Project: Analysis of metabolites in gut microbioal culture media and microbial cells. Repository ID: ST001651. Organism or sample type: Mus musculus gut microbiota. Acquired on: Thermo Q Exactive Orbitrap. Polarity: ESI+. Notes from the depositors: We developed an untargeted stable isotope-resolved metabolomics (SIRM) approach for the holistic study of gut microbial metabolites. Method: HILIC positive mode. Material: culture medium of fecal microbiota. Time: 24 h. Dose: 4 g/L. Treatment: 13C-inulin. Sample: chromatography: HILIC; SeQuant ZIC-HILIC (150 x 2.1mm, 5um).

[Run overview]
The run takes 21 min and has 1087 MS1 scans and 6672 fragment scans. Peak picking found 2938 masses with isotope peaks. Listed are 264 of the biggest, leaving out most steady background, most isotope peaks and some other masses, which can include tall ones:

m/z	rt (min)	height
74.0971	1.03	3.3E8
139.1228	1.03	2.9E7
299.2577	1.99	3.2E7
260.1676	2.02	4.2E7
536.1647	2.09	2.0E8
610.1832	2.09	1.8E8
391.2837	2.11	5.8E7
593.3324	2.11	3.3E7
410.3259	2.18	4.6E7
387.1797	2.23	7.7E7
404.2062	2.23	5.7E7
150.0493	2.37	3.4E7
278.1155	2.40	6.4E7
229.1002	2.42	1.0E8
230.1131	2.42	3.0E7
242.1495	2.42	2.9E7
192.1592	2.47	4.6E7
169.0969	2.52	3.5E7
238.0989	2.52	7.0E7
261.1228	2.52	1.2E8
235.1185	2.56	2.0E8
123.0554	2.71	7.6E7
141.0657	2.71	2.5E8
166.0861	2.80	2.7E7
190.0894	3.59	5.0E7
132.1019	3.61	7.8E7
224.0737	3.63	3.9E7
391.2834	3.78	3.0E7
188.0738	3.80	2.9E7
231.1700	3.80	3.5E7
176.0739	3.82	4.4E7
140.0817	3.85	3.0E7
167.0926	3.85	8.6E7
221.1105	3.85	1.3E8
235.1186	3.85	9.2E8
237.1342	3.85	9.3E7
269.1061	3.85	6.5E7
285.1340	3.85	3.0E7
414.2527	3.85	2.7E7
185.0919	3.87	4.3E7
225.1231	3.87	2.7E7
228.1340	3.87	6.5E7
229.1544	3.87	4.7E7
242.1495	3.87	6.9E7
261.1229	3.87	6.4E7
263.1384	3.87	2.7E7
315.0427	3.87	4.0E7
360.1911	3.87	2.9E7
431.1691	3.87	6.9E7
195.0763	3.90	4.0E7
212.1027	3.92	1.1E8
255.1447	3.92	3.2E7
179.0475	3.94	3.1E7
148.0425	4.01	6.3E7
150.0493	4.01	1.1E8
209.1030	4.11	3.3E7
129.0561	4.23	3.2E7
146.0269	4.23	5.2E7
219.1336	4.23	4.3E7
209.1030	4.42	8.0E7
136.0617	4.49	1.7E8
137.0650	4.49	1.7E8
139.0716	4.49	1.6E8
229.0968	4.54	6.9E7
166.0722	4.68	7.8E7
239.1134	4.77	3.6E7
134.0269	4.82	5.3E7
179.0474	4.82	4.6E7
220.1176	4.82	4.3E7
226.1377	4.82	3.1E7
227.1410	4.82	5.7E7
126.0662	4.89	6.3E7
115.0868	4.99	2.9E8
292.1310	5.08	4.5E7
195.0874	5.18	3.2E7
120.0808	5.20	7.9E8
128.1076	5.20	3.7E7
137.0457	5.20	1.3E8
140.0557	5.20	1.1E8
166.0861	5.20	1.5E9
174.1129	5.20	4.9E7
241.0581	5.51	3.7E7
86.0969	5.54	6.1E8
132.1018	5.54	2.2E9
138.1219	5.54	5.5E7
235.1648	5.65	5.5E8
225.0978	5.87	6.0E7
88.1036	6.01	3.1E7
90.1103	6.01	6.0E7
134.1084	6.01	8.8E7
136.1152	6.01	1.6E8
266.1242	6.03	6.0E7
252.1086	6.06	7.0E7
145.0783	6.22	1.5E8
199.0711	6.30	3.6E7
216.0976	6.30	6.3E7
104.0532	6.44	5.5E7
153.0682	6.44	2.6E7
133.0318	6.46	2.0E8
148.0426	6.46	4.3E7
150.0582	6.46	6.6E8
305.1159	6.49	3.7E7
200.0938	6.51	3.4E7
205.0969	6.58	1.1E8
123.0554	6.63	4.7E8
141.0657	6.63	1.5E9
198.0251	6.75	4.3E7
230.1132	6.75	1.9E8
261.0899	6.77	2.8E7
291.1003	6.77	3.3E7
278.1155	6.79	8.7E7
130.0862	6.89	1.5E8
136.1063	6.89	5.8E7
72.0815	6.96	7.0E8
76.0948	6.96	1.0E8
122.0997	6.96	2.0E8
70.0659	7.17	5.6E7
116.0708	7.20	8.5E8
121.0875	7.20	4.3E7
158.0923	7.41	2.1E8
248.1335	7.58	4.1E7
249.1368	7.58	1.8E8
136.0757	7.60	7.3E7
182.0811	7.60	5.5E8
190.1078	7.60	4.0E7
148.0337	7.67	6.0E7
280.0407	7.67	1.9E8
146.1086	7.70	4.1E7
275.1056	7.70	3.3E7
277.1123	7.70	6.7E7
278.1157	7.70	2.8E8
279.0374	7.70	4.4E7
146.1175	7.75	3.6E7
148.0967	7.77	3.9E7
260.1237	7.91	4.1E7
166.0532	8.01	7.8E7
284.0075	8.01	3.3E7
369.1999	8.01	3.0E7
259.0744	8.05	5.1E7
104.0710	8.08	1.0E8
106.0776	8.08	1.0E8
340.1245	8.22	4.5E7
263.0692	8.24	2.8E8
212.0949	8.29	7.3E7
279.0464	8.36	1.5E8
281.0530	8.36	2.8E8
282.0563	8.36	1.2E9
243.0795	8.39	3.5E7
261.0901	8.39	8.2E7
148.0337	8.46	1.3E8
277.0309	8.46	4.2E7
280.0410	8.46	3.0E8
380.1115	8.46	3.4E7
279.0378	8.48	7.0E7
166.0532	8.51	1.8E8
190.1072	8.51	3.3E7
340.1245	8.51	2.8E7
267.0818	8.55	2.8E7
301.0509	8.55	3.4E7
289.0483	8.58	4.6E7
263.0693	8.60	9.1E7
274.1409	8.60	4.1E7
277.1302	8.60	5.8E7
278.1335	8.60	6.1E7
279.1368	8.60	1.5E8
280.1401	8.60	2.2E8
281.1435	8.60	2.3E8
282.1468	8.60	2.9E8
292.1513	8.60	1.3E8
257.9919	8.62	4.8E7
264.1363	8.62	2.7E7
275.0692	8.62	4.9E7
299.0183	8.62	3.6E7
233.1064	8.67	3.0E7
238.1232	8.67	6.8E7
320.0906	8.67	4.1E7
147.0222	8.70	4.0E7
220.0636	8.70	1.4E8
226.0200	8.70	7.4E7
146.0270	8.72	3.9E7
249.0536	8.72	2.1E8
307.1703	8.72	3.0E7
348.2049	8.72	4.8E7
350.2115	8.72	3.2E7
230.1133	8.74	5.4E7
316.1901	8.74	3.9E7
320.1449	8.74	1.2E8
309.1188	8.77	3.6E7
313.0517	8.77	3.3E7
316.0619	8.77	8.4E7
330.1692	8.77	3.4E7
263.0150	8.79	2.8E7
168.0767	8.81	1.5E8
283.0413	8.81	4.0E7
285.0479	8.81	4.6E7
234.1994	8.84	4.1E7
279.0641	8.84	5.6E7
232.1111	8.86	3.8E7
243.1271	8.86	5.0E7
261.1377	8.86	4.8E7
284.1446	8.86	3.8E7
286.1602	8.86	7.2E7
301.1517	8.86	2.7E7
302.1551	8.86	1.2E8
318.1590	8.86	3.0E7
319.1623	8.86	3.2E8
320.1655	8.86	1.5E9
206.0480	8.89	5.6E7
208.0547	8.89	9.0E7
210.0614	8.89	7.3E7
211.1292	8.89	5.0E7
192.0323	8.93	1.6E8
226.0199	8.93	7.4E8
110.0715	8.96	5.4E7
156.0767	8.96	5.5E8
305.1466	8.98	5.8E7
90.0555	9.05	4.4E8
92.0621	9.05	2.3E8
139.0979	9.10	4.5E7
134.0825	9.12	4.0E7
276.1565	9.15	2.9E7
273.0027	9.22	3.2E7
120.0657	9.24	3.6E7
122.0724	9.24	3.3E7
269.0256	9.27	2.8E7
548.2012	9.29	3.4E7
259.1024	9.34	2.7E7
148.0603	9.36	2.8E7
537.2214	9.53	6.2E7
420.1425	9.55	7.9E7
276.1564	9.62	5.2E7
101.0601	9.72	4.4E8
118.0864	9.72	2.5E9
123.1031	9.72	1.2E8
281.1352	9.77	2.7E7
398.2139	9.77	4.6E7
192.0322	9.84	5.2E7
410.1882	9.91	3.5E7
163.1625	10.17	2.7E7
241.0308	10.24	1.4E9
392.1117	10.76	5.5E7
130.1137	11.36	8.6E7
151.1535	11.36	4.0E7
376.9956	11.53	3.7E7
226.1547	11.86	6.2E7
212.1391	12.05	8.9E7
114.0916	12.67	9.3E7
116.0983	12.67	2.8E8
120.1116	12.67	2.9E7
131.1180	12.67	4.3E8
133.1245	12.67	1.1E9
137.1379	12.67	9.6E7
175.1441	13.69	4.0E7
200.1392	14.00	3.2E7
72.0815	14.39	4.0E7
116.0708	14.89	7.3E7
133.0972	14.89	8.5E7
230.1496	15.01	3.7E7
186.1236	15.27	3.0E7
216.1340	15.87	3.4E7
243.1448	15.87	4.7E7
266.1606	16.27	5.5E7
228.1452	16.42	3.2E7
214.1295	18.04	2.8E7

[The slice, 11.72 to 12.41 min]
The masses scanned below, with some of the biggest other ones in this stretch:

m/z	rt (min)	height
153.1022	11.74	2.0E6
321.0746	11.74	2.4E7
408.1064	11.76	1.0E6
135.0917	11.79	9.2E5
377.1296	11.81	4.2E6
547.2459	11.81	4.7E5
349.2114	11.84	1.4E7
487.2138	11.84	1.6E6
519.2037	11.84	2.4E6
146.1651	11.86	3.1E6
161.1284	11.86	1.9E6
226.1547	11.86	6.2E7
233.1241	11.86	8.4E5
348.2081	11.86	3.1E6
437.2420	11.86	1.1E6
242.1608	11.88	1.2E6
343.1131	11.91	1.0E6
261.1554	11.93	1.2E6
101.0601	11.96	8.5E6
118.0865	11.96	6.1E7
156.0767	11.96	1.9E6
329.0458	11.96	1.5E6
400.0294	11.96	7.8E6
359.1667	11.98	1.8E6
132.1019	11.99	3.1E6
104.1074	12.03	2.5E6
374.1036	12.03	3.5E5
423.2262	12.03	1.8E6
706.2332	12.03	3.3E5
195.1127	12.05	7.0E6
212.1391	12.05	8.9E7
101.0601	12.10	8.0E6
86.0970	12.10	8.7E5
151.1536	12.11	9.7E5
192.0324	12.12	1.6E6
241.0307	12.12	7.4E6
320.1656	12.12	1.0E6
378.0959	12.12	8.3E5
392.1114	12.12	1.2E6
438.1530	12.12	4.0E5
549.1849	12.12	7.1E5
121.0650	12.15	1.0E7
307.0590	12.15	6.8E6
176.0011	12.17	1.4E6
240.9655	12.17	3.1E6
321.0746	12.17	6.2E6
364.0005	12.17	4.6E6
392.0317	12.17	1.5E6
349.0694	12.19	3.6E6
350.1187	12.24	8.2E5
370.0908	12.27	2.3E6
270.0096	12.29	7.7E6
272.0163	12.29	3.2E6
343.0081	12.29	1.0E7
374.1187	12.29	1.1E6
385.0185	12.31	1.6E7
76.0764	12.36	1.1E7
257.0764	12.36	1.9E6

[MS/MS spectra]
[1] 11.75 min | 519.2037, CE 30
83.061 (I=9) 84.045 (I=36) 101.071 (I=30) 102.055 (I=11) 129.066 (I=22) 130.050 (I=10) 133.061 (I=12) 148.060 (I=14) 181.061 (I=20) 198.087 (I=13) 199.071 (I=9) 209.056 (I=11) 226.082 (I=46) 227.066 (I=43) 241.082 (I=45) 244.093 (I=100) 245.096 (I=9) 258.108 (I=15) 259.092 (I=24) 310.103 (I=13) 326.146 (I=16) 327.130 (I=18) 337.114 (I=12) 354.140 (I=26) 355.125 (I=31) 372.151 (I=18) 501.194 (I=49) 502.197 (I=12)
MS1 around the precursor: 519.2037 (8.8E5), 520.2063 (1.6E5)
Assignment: Fragments: 501.194 C19H29N6O10+, 244.093 C9H14N3O5+, 241.082 C10H13N2O5+, 227.066 C9H11N2O5+, 226.082 C9H12N3O4+, 84.045 C4H6NO+. Likely formula C19H30N6O11 ([M+H]+, ion C19H31N6O11+). (p = 0.99) Class: Polypeptides.

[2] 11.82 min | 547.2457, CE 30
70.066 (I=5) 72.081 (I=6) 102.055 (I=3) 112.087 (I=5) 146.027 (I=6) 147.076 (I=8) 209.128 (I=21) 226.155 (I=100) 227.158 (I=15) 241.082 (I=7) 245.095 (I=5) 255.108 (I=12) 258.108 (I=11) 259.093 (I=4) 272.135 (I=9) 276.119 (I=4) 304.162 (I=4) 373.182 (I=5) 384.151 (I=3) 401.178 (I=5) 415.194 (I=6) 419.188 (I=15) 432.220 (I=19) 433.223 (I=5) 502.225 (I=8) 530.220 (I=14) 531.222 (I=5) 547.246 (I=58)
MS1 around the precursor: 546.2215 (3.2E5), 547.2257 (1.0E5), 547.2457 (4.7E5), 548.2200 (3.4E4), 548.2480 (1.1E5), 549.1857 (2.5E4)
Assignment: Assigned ions: 432.220 C16H30N7O7+, 419.188 C15H27N6O8+, 226.155 C11H20N3O2+, 209.128 C11H17N2O2+. Precursor ion composition C20H35N8O10+; no structure assigned.

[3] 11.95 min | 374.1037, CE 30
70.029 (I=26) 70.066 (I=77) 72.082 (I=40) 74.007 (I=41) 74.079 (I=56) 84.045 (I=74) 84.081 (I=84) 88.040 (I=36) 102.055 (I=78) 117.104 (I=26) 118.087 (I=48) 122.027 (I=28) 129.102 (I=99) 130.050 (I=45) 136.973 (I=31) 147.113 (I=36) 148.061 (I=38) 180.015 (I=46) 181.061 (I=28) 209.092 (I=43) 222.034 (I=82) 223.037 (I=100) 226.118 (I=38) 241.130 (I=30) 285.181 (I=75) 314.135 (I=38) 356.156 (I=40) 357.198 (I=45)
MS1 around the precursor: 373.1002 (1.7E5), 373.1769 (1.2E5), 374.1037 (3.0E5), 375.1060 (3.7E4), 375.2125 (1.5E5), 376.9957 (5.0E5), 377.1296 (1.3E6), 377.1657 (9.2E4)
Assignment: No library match. No confident formula. Fragments with one fitting formula: 118.087 C5H12NO2+, 102.055 C4H8NO2+, 84.081 C5H10N+, 84.045 C4H6NO+, 70.066 C4H8N+. Commonly read as 84.081 (lysine or pipecolate immonium), 84.045 (glutamate or glutamine fragment), 70.066 (proline immonium), though other structures fit.

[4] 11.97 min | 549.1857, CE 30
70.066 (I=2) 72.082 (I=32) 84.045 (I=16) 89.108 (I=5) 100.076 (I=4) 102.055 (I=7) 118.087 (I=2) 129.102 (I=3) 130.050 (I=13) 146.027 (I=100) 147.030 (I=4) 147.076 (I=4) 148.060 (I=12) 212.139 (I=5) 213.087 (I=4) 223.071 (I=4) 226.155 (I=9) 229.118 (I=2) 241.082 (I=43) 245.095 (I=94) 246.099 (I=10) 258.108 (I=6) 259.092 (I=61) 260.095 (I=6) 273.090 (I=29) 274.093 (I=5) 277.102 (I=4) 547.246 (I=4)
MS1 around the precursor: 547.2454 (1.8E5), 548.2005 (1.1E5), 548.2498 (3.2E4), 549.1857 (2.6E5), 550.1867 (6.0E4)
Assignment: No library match. No confident formula. Fragments with one fitting formula: 130.050 C5H8NO3+, 102.055 C4H8NO2+, 84.045 C4H6NO+, 72.082 C4H10N+. Commonly read as 84.045 (glutamate or glutamine fragment), though other structures fit.

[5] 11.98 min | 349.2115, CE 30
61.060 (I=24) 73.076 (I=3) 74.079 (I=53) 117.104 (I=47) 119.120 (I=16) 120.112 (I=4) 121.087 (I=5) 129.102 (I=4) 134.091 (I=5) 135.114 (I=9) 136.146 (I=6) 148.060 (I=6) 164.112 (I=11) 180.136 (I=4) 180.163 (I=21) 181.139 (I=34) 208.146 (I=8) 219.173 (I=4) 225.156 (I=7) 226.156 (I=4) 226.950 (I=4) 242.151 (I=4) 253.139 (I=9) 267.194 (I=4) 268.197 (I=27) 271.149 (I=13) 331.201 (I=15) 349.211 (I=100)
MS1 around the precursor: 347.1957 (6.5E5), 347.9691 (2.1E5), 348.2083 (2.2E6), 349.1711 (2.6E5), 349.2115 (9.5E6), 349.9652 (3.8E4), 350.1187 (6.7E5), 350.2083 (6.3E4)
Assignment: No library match. No confident formula. Neutral losses: H2O to 331.201. Fragments with one fitting formula: 73.076 C3H9N2+.

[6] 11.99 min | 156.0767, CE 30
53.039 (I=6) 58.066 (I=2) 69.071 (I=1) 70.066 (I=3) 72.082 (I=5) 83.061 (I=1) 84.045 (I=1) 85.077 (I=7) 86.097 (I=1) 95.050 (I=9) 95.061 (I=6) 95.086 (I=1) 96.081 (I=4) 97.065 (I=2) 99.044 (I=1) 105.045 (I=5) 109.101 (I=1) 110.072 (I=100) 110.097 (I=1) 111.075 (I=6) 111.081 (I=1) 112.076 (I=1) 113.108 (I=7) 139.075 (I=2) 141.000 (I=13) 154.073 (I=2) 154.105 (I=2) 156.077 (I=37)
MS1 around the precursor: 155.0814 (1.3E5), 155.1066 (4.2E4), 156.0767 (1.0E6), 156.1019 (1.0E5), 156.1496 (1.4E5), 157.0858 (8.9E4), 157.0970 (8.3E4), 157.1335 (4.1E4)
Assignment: Fragments: 110.072 C5H8N3+, 85.077 C4H9N2+, 53.039 C4H5+. Likely histidine, NC(Cc1c[nH]cn1)C(=O)O (C6H9N3O2, [M+H]+). (p = 0.87). Class: Carboxylic acids and derivatives.
Chance of each structure for C6H9N3O2 [M+H]+:
- histidine, NC(Cc1c[nH]cn1)C(=O)O, p=0.87
- something else, p=0.13

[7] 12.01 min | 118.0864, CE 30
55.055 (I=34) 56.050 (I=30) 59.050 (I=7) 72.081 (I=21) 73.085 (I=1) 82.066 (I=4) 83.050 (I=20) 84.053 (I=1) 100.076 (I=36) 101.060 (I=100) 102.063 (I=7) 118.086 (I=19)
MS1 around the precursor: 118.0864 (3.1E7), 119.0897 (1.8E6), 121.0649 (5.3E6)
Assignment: Assigned ions: 101.060 C5H9O2+, 100.076 C5H10NO+. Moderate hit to 5-aminopentanoate, NCCCCC(=O)O; C5H11NO2 as [M+H]+. The formula is firmer than the structure. Could also be 3-Amino-2,2-dimethylpropanoic acid (CC(C)(CN)C(=O)O). Belongs to Organic acids and derivatives > Carboxylic acids and derivatives.

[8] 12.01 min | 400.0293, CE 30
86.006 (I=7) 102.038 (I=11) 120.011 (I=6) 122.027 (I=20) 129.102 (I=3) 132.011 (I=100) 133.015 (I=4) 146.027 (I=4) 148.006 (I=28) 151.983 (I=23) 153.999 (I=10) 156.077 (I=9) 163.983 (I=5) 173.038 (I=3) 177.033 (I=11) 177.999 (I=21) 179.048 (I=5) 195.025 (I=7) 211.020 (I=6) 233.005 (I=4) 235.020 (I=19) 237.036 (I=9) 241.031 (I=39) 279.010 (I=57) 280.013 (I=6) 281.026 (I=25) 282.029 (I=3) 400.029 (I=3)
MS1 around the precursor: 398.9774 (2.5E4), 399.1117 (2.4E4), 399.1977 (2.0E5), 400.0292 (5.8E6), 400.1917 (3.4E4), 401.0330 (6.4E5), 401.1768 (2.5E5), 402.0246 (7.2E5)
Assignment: Fragments: 279.010 C8H11N2O5S2+, 132.011 C4H6NO2S+. Likely formula C11H17N3O7S3 ([M+H]+, ion C11H18N3O7S3+). (p = 0.83).
Chance of each structure for C11H17N3O7S3 [M+H]+:
- NC(CSSCC(NC(=O)C1CSC(C(=O)O)N1)C(=O)O)C(=O)O (in silico), p=0.13
- NC(CSSCC(NC(=O)C1NC(C(=O)O)CS1)C(=O)O)C(=O)O (in silico), p=0.03
- something else, p=0.84

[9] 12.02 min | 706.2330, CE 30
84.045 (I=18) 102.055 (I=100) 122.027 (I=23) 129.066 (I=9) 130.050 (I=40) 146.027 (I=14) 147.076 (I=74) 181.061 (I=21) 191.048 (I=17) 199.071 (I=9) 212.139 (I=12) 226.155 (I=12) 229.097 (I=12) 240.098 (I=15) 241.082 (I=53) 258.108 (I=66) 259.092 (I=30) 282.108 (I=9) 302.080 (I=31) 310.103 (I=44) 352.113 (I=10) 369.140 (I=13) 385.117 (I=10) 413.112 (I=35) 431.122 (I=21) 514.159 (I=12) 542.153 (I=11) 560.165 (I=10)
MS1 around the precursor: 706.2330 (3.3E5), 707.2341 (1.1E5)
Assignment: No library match. No confident formula. Fragments with one fitting formula: 147.076 C5H11N2O3+, 130.050 C5H8NO3+, 129.066 C5H9N2O2+, 102.055 C4H8NO2+, 84.045 C4H6NO+. Commonly read as 84.045 (glutamate or glutamine fragment), though other structures fit.

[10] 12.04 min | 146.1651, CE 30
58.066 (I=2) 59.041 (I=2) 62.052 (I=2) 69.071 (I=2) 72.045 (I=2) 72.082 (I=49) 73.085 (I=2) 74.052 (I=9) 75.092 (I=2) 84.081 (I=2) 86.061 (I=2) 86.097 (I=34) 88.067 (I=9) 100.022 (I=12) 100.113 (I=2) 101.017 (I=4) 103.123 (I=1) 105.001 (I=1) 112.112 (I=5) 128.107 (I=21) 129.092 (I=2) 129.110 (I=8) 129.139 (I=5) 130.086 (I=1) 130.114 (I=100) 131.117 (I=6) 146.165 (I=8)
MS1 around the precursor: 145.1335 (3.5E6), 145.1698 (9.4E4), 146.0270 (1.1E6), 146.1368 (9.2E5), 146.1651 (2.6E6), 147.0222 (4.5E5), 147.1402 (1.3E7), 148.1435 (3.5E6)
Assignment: Peaks explained: 129.139 C7H17N2+, 86.097 C5H12N+, 72.082 C4H10N+. Composition C7H20N3+; not identified further. Much of the strong signal is not assigned to this ion.

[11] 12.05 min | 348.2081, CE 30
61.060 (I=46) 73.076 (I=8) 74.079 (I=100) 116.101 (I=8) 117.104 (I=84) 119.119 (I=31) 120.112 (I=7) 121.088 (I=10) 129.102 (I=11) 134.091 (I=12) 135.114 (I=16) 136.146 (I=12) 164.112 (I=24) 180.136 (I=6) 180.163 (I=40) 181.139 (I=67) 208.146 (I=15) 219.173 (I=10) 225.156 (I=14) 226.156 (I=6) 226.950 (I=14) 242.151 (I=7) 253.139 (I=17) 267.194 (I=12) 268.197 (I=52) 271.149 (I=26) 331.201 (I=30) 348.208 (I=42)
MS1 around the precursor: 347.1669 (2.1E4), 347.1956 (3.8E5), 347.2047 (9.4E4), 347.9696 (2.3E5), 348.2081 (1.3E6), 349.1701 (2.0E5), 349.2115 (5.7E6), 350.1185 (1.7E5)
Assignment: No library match. No confident formula. Fragments with one fitting formula: 73.076 C3H9N2+.

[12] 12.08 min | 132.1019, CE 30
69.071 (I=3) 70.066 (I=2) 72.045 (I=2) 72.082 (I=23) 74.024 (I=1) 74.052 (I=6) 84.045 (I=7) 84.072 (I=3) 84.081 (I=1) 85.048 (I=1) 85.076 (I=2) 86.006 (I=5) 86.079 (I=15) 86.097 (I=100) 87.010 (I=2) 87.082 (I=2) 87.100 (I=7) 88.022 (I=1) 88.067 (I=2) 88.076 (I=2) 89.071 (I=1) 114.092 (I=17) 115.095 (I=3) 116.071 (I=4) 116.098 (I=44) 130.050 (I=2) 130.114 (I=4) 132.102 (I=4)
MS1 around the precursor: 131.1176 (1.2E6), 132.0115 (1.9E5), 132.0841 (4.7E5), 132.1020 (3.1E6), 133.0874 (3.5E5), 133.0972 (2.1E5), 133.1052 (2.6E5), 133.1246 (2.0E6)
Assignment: Likely formula C6H13NO2 ([M+H]+, ion C6H14NO2+). A better scan would help confirm this. (p = 0.91)

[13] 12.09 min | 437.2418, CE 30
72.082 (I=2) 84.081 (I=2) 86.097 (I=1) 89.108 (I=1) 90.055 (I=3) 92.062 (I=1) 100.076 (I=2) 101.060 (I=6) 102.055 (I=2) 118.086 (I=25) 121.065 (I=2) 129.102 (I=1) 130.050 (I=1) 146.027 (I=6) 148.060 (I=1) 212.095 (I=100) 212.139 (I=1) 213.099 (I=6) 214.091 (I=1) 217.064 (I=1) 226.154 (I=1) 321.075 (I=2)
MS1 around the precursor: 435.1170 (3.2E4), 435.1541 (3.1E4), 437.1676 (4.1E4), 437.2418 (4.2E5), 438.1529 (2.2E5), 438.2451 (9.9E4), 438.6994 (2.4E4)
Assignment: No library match. No confident formula. Fragments with one fitting formula: 118.086 C5H12NO2+, 101.060 C5H9O2+.

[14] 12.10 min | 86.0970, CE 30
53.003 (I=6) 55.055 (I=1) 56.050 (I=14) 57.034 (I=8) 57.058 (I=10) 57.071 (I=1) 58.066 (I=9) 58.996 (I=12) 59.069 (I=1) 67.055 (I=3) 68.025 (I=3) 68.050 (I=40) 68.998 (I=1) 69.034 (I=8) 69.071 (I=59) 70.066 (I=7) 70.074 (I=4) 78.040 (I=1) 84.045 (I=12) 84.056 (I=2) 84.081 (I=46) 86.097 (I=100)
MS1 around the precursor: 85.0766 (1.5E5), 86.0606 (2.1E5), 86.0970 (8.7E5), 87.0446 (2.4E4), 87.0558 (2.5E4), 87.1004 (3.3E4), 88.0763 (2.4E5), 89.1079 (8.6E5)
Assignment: Fragment formulas: 70.066 C4H8N+, 69.071 C5H9+, 58.066 C3H8N+, 56.050 C3H6N+. Likely formula C5H11N ([M+H]+, ion C5H12N+).

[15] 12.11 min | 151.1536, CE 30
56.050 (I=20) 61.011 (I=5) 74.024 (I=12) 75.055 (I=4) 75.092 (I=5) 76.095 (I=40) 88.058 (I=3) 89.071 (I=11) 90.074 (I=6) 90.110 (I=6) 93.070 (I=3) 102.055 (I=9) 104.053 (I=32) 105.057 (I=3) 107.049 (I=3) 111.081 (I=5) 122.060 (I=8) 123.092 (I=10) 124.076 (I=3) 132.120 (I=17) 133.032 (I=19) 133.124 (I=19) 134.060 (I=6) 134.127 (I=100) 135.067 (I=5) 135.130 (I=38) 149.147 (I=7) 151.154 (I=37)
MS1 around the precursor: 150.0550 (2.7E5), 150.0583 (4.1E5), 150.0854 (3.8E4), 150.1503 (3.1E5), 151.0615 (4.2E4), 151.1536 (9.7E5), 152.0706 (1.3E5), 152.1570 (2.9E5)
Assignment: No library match. No confident formula. Neutral losses: NH3 to 134.127. Fragments with one fitting formula: 75.092 C3H11N2+.

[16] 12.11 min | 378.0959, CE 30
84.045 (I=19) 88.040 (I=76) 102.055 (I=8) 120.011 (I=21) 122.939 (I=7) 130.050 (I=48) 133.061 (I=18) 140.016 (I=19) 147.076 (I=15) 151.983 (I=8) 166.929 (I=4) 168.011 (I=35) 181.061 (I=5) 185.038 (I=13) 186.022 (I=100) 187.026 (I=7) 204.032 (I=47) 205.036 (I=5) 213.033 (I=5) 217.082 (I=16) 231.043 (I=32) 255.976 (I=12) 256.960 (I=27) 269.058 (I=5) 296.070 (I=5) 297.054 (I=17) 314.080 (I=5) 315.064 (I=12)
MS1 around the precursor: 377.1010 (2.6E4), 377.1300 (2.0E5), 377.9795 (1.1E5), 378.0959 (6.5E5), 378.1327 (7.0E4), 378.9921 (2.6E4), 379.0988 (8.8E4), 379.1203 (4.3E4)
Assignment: Fragment formulas: 186.022 C7H8NO3S+, 130.050 C5H8NO3+, 88.040 C3H6NO2+. Likely formula C13H19N3O8S ([M+H]+, ion C13H20N3O8S+). (p = 0.91) Class: Carboxylic acids and derivatives.

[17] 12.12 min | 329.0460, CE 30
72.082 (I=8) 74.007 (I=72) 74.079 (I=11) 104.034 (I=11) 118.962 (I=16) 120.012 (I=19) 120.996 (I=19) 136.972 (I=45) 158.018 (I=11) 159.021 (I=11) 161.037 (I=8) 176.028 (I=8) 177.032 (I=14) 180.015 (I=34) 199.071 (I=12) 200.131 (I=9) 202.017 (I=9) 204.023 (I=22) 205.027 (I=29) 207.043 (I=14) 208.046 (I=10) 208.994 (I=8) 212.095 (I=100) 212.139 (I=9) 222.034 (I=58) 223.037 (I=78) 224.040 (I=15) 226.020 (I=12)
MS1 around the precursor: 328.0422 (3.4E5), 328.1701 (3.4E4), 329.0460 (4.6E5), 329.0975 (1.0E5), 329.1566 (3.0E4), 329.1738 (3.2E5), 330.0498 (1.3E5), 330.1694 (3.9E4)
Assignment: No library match. No confident formula. Fragments with one fitting formula: 104.034 C3H6NO3+, 72.082 C4H10N+.

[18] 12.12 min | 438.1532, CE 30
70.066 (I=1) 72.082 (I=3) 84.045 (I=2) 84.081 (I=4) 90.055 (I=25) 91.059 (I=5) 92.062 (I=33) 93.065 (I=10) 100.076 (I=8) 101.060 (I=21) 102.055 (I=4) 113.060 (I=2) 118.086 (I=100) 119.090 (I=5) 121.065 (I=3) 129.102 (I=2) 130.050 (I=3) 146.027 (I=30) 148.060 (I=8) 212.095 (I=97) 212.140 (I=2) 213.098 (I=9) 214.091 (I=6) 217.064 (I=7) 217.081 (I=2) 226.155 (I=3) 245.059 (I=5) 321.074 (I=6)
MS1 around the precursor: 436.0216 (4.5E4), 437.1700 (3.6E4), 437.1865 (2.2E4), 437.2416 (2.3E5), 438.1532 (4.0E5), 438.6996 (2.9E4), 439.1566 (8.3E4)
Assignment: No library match. Candidate ion formulas, none certain: C16H28N3O9S+ 0.24. Fragments with one fitting formula: 118.086 C5H12NO2+, 101.060 C5H9O2+, 100.076 C5H10NO+, 90.055 C3H8NO2+.

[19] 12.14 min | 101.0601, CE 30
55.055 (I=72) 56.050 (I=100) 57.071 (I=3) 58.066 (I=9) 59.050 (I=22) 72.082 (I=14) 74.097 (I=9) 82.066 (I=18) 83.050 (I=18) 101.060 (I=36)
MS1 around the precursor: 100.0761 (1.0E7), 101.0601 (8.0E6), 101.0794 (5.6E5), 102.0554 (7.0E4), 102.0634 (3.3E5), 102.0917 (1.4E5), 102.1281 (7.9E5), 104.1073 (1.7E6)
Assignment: Fragment formulas: 83.050 C5H7O+, 59.050 C3H7O+, 55.055 C4H7+. Likely formula C5H8O2 ([M+H]+, ion C5H9O2+).

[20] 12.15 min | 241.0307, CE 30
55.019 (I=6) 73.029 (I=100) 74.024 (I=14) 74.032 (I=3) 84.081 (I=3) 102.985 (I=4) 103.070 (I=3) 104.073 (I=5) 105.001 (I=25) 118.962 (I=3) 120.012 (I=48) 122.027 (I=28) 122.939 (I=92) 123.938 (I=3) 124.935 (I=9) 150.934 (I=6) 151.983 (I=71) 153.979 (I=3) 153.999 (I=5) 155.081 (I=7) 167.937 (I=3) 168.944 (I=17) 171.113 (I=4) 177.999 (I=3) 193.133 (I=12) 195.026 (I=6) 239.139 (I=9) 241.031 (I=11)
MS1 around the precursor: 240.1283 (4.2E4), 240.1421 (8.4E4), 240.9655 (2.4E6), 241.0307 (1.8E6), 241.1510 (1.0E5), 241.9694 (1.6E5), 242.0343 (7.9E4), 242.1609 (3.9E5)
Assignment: Peaks explained: 151.983 C3H6NO2S2+, 122.027 C3H8NO2S+, 120.012 C3H6NO2S+, 73.029 C3H5O2+. [M+H]+ of C6H12N2O4S2; a weak lead is Cystine, NC(CSSCC(N)C(=O)O)C(=O)O or something close to it. (p = 0.66) Class: Carboxylic acids and derivatives. The spectrum may be mixed.
Chance of each structure for C6H12N2O4S2 [M+H]+:
- Cystine, NC(CSSCC(N)C(=O)O)C(=O)O, p=0.22
- something else, p=0.78

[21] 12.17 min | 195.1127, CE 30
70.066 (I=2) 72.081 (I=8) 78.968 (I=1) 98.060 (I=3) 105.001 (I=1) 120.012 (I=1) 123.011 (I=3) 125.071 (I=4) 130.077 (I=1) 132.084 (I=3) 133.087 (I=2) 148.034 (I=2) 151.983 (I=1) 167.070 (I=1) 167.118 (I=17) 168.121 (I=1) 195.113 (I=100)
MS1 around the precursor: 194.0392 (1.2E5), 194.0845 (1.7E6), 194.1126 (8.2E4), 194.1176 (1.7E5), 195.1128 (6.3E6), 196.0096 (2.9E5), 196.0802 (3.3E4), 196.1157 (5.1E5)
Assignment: Assigned ions: 167.118 C9H15N2O+, 72.081 C4H10N+. Likely formula C10H14N2O2 ([M+H]+, ion C10H15N2O2+). (p = 0.75).
Chance of each structure for C10H14N2O2 [M+H]+:
- O=C1C2CCCN2C(=O)C2CCCN12, p=0.45
- C=CCC1NC(=O)C2CCCN2C1=O, p=0.07
- CC(C)=C1NC(=O)C2CCCN2C1=O (in silico), p=0.04
- 3,6-bis(prop-2-enyl)piperazine-2,5-dione, C=CCC1NC(=O)C(CC=C)NC1=O, p=0.03
- something else, p=0.41

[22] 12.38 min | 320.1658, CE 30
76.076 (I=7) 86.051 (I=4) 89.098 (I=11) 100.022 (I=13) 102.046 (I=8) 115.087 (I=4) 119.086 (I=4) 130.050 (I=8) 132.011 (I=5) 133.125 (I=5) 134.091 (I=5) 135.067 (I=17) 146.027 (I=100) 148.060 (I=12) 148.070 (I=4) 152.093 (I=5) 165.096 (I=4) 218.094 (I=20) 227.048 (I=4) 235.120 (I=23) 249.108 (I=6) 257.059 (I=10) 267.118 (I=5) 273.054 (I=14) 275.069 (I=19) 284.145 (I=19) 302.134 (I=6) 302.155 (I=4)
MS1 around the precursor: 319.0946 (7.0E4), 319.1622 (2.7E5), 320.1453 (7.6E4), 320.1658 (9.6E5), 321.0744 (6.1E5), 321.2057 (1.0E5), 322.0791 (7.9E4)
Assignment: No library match. No confident formula. Neutral losses: 2 H2O to 284.145. Fragments with one fitting formula: 130.050 C5H8NO3+, 76.076 C3H10NO+.

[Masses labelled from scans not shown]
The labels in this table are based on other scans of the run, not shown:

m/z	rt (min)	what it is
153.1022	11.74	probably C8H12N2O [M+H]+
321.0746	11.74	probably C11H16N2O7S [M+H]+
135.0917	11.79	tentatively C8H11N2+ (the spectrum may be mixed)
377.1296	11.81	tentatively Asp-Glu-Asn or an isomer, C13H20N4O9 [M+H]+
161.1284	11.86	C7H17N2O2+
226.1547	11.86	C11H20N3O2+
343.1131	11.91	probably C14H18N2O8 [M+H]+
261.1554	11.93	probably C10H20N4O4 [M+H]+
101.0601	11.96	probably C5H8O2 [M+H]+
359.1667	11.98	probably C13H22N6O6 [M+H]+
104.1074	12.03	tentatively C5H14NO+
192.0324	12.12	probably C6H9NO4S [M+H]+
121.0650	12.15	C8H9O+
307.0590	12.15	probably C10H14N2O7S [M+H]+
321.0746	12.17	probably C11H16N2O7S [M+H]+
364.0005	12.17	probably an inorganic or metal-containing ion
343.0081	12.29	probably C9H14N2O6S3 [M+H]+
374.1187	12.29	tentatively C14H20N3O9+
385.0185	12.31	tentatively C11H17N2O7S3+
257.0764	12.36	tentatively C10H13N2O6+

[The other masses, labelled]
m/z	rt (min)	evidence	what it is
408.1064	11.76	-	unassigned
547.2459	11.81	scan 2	C20H35N8O10+
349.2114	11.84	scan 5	unassigned
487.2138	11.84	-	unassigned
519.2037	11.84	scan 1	probably C19H30N6O11 [M+H]+
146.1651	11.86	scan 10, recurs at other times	probably C7H20N3+ (the spectrum may be mixed) (perhaps background, or a peak's tail)
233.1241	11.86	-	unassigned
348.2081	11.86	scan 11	unassigned
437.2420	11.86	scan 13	unassigned
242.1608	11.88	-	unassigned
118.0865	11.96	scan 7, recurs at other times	tentatively 5-aminopentanoate or an isomer, C5H11NO2 [M+H]+ (perhaps background, or a peak's tail)
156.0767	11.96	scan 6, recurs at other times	likely histidine, C6H9N3O2 [M+H]+ (perhaps background, or a peak's tail)
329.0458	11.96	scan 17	unassigned
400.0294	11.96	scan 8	probably C11H17N3O7S3 [M+H]+
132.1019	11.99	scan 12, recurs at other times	probably C6H13NO2 [M+H]+ (perhaps background, or a peak's tail)
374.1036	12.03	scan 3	unassigned
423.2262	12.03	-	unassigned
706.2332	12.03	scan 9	unassigned
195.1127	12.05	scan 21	probably C10H14N2O2 [M+H]+
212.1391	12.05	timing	probably [M+NH4]+ of the molecule that gives 195.1127 (C10H14N2O2)
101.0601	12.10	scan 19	probably C5H8O2 [M+H]+
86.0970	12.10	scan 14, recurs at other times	probably C5H11N [M+H]+ (perhaps background, or a peak's tail)
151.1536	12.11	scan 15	unassigned
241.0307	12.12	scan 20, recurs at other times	tentatively Cystine or an isomer, C6H12N2O4S2 [M+H]+ (the spectrum may be mixed) (perhaps background, or a peak's tail)
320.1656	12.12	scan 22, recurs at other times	unassigned (perhaps background, or a peak's tail)
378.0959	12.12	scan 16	probably C13H19N3O8S [M+H]+
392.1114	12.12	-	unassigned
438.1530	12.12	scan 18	unassigned
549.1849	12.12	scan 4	unassigned
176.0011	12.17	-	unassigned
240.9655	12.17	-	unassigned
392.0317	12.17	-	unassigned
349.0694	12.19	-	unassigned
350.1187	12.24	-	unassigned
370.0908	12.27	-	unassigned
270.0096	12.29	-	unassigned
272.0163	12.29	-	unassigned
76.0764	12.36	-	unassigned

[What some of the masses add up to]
- At 12.05 min, 2 masses probably come from one molecule, C10H14N2O2: 195.1127 [M+H]+ and 212.1391 [M+NH4]+.